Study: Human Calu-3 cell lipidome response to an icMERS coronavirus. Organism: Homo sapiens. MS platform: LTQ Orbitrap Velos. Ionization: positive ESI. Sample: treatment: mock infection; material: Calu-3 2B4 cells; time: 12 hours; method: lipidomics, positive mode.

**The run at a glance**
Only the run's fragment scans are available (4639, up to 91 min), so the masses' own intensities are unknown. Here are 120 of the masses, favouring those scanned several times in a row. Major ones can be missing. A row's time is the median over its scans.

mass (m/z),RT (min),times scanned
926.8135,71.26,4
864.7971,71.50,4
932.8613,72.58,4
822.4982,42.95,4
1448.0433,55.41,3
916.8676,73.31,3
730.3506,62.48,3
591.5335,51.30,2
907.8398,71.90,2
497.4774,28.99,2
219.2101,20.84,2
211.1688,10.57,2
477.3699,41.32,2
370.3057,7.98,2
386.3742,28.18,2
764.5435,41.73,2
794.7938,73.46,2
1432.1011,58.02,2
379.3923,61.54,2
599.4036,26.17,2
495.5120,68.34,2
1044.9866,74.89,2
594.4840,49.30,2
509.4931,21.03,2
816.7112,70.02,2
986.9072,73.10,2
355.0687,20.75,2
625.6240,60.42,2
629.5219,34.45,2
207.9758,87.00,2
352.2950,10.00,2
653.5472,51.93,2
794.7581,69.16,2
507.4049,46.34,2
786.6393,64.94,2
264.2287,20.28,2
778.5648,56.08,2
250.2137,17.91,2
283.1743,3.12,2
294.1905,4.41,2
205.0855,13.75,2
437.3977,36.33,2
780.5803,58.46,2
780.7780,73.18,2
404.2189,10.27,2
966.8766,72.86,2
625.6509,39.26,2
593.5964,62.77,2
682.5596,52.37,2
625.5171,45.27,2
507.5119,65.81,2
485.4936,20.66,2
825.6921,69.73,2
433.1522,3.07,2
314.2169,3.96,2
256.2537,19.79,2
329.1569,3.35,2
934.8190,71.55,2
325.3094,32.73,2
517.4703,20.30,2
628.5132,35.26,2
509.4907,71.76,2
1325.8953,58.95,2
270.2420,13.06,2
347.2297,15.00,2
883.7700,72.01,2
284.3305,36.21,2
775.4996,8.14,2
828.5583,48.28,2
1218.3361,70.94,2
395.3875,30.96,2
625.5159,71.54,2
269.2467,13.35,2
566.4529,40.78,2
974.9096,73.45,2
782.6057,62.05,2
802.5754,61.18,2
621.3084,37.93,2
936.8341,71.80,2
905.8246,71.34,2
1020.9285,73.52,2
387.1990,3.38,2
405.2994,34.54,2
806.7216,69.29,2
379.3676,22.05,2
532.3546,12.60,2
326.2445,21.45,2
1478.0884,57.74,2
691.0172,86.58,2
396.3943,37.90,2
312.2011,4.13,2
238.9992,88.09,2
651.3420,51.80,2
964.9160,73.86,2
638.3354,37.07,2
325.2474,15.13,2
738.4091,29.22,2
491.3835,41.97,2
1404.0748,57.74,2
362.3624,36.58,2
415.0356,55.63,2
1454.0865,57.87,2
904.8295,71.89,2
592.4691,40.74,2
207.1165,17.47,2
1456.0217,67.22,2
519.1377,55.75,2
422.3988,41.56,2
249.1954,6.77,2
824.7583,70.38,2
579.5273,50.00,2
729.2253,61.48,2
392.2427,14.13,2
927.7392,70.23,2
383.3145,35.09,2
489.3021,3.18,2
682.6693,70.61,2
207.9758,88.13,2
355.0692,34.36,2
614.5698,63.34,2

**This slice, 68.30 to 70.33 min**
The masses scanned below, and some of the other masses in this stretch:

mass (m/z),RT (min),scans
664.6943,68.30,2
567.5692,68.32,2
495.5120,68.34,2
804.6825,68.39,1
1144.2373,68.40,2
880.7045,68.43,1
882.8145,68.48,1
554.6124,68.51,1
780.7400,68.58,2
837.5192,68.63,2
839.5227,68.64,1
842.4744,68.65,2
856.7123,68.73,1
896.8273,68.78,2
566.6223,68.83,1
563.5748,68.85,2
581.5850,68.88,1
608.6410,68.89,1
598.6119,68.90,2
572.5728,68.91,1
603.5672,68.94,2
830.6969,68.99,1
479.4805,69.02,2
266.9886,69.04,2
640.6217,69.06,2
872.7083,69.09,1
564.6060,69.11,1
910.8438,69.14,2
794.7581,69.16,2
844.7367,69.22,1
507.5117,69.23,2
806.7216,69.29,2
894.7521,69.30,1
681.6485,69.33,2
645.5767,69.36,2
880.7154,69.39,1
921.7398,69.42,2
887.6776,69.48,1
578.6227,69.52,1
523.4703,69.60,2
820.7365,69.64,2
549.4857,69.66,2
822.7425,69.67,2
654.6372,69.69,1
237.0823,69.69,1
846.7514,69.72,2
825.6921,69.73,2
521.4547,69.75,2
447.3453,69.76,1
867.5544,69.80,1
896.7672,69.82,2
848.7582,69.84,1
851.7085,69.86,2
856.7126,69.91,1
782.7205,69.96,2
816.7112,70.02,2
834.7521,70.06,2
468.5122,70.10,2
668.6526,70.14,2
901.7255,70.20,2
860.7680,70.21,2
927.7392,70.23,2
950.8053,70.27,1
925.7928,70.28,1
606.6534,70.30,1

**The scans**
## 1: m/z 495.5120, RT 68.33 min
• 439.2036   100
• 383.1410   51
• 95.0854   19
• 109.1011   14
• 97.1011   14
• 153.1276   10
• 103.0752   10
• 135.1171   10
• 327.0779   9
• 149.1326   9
Tentative composition C33H67O2+.

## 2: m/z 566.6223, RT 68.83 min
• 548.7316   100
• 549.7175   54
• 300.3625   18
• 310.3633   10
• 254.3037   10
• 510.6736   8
Composition C38H80NO+; not identified further. This scan alone may not settle the call.

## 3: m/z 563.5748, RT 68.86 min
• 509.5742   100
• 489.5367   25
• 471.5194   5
Reads as inorganic or metal-containing ion.

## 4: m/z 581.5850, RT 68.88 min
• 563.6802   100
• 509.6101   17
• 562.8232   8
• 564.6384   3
Tentative composition C38H77O3+. Another ion of the same compound would help confirm this.

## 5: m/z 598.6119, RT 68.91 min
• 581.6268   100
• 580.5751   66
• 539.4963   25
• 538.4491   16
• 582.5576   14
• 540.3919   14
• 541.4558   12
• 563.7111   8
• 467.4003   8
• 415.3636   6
Tentative composition C38H80NO3+. This scan alone may not settle the call.

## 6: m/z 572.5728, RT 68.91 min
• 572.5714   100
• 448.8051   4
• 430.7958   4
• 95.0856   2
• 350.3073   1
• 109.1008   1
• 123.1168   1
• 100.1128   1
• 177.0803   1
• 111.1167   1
Tentative composition C37H75NNaO+. Another ion of the same compound would help confirm this.

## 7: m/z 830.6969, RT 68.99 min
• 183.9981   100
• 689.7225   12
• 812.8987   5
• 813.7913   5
Tentative composition C48H97NO7P+. This scan alone may not settle the call. Some main peaks are unassigned, so the spectrum may be mixed.

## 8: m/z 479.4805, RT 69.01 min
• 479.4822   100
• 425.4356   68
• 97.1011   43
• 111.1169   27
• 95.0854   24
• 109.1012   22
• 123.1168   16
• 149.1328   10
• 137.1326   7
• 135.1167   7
Tentative composition C32H63O2+.
Annotated peaks:
- 479.4822 = C32H63O2+ (precursor)
- 425.4356 = C28H57O2+ (C4H6 lost)
- 149.1328 = C11H17+
- 137.1326 = C10H17+
- 135.1167 = C10H15+
- 123.1168 = C9H15+
- 111.1169 = C8H15+
- 109.1012 = C8H13+
- 97.1011 = C7H13+
- 95.0854 = C7H11+

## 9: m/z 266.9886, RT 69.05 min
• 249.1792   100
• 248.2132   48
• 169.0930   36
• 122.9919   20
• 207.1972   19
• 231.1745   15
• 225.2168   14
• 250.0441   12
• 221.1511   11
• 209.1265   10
Reads as inorganic or metal-containing ion. This scan alone may not settle the call.

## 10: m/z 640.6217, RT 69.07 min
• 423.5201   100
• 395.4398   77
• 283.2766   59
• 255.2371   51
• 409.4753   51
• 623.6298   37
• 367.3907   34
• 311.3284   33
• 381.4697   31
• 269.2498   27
Tentative composition C40H82NO4+.

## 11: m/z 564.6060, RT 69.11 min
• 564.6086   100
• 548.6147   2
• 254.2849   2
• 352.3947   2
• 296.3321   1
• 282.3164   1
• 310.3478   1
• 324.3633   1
Tentative composition C38H78NO+.
Annotated peaks:
- 564.6086 = C38H78NO+ (precursor)
- 352.3947 = C24H50N+
- 324.3633 = C22H46N+
- 310.3478 = C21H44N+
- 296.3321 = C20H42N+
- 282.3164 = C19H40N+
- 254.2849 = C17H36N+

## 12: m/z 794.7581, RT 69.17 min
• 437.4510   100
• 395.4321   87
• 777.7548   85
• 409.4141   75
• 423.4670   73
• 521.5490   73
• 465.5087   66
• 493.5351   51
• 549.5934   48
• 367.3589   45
Tentative composition C50H100NO5+.

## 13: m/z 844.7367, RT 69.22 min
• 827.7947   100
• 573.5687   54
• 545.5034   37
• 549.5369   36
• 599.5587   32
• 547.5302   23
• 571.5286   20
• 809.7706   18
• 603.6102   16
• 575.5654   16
Tentative composition C53H98NO6+.

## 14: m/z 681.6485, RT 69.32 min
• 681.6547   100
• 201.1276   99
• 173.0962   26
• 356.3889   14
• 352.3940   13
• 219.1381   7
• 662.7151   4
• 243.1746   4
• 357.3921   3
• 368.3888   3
Tentative composition C42H85N2O4+. Another ion of the same compound would help confirm this.
Annotated peaks:
- 681.6547 = C42H85N2O4+ (precursor)
- 356.3889 = C23H50NO+
- 352.3940 = C24H50N+
- 219.1381 = C14H19O2+
- 201.1276 = C14H17O+
- 173.0962 = C12H13O+

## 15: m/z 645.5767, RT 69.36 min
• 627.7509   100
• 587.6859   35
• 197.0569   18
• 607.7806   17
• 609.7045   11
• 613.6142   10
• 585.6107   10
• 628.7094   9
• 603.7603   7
Reads as inorganic or metal-containing ion.

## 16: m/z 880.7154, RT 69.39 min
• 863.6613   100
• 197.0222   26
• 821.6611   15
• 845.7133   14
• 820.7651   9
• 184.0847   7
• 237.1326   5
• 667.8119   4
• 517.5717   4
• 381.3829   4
Tentative composition C52H99NO7P+. This scan alone may not settle the call. Some main peaks are unassigned, so the spectrum may be mixed.

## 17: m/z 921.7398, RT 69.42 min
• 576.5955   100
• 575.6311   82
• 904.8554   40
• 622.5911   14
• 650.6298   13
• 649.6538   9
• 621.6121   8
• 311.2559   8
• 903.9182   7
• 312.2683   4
Tentative composition C54H102N2O7P+. Another ion of the same compound would help confirm this.

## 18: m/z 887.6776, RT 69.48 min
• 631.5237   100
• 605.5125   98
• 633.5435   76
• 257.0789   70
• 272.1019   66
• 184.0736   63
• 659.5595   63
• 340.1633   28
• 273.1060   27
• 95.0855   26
By mass alone: 95.0855 C7H11+. No confident formula. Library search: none.

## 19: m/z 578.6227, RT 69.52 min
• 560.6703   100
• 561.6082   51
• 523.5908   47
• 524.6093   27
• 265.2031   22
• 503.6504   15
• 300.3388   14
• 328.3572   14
Reads as inorganic or metal-containing ion.

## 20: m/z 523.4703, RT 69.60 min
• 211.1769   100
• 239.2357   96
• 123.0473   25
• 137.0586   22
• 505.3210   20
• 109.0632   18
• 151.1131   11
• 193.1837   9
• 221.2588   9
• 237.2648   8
Composition C33H63O4+; not identified further. This scan alone may not settle the call.

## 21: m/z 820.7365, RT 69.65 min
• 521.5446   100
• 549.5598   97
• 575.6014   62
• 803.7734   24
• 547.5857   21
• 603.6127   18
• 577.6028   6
Composition C51H98NO6+; not identified further. This scan alone may not settle the call.

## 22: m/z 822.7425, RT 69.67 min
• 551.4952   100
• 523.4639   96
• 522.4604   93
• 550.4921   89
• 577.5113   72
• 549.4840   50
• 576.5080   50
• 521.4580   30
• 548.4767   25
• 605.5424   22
Tentative composition C51H98NO6+. The selected precursor is its M+2 isotope peak.

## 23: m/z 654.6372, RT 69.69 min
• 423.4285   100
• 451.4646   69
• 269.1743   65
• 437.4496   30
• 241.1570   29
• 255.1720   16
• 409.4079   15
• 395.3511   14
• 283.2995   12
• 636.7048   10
Tentative composition C41H84NO4+.

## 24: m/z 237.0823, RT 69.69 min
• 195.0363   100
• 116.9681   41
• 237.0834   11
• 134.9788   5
Reads as inorganic or metal-containing ion.

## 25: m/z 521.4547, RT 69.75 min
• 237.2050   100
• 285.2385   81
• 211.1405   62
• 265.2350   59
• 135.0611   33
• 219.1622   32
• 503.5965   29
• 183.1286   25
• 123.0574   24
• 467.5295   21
Composition C33H61O4+; not identified further. This scan alone may not settle the call.

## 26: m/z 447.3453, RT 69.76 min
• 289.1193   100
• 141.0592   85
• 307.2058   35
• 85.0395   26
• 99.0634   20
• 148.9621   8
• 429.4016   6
Tentative composition C28H47O4+. This scan alone may not settle the call. Some main peaks are unassigned, so the spectrum may be mixed.

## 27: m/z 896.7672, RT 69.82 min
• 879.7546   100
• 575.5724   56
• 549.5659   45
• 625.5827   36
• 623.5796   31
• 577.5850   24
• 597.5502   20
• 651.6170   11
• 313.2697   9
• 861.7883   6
Tentative composition C57H102NO6+.

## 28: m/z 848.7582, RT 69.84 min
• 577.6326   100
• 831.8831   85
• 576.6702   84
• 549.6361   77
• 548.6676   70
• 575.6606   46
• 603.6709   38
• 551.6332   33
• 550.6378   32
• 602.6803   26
Composition C53H100NO6+; not identified further. The selected precursor is its M+2 isotope peak.

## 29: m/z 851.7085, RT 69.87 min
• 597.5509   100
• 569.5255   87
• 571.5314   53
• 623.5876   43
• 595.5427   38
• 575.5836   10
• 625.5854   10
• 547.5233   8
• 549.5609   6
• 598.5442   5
Composition C53H96NaO6+; not identified further. Class: Glycerolipids. This scan alone may not settle the call.
Annotated peaks:
- 595.5427 = C39H72NaO2+
- 571.5314 = C35H71O5+
- 569.5255 = C37H70NaO2+
- 549.5609 = C37H73O2+

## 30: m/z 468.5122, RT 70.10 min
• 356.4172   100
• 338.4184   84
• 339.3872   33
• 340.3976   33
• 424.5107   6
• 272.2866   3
Composition C31H66NO+; not identified further. This scan alone may not settle the call. Some main peaks are unassigned, so the spectrum may be mixed.

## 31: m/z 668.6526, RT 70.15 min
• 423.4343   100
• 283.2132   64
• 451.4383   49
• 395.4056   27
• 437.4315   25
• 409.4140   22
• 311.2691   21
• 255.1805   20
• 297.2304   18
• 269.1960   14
Composition C42H86NO4+; not identified further. This scan alone may not settle the call.

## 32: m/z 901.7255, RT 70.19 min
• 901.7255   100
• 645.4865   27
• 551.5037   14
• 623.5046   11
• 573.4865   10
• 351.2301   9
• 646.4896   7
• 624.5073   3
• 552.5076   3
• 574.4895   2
Tentative composition C57H98NaO6+.
Annotated peaks:
- 901.7255 = C57H98NaO6+ (precursor)
- 645.4865 = C41H66NaO4+
- 623.5046 = C41H67O4+
- 351.2301 = C22H32NaO2+

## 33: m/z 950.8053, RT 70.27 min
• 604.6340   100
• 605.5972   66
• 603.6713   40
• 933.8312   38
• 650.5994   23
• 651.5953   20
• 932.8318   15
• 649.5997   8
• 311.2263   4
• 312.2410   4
Tentative composition C61H106NO6+. The selected precursor is its M+2 isotope peak.

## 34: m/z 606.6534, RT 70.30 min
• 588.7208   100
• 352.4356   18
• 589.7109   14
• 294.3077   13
Reads as inorganic or metal-containing ion. This scan alone may not settle the call.

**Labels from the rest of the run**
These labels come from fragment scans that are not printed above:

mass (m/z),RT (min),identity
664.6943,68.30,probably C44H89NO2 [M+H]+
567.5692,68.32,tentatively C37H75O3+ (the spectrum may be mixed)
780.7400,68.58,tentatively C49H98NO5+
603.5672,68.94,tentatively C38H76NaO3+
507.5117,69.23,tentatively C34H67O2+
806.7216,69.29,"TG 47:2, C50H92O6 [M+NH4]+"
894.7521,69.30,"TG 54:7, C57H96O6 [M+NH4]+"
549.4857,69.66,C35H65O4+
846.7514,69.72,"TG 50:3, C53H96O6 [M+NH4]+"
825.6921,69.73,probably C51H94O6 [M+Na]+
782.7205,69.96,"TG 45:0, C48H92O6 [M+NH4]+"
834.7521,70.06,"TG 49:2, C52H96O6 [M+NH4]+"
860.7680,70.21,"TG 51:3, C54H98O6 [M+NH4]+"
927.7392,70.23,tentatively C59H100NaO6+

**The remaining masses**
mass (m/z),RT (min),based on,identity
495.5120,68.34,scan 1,tentatively C33H67O2+
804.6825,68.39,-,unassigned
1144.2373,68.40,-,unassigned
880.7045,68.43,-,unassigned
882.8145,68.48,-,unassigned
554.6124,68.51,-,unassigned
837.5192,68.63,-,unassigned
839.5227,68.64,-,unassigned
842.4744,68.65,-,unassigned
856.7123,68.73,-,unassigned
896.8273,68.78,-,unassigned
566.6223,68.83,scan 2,probably C38H80NO+
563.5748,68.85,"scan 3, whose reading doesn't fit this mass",unassigned
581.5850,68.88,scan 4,tentatively C38H77O3+
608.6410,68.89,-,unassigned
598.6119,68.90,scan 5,tentatively C38H80NO3+
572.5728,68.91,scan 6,tentatively C37H75NNaO+
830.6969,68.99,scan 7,tentatively C48H97NO7P+ (the spectrum may be mixed)
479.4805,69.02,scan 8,tentatively C32H63O2+
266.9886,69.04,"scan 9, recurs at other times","probably an inorganic or metal-containing ion (perhaps background, or a peak's tail)"
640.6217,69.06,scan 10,tentatively C40H82NO4+
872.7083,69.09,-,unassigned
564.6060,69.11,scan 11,tentatively C38H78NO+
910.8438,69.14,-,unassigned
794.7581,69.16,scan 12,tentatively C50H100NO5+
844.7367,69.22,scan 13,tentatively C53H98NO6+
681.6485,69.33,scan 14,tentatively C42H85N2O4+
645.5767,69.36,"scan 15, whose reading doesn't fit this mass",unassigned
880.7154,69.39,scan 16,tentatively C52H99NO7P+ (the spectrum may be mixed)
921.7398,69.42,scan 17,tentatively C54H102N2O7P+
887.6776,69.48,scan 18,unassigned
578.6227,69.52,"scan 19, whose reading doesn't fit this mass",unassigned
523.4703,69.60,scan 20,probably C33H63O4+
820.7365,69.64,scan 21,probably C51H98NO6+
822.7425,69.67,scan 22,perhaps an isotope peak of C51H98NO6+
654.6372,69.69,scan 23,tentatively C41H84NO4+
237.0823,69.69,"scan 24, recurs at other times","probably an inorganic or metal-containing ion (perhaps background, or a peak's tail)"
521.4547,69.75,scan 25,probably C33H61O4+
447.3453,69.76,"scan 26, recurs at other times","tentatively C28H47O4+ (the spectrum may be mixed) (perhaps background, or a peak's tail)"
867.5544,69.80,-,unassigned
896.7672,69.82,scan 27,tentatively C57H102NO6+
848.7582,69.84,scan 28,perhaps an isotope peak of C53H100NO6+
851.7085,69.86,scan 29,probably C53H96NaO6+
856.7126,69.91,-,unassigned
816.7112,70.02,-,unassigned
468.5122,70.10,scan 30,probably C31H66NO+ (the spectrum may be mixed)
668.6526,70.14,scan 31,probably C42H86NO4+
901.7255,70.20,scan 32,tentatively C57H98NaO6+
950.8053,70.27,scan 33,perhaps an isotope peak of C61H106NO6+
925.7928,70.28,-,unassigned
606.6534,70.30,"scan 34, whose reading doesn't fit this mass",unassigned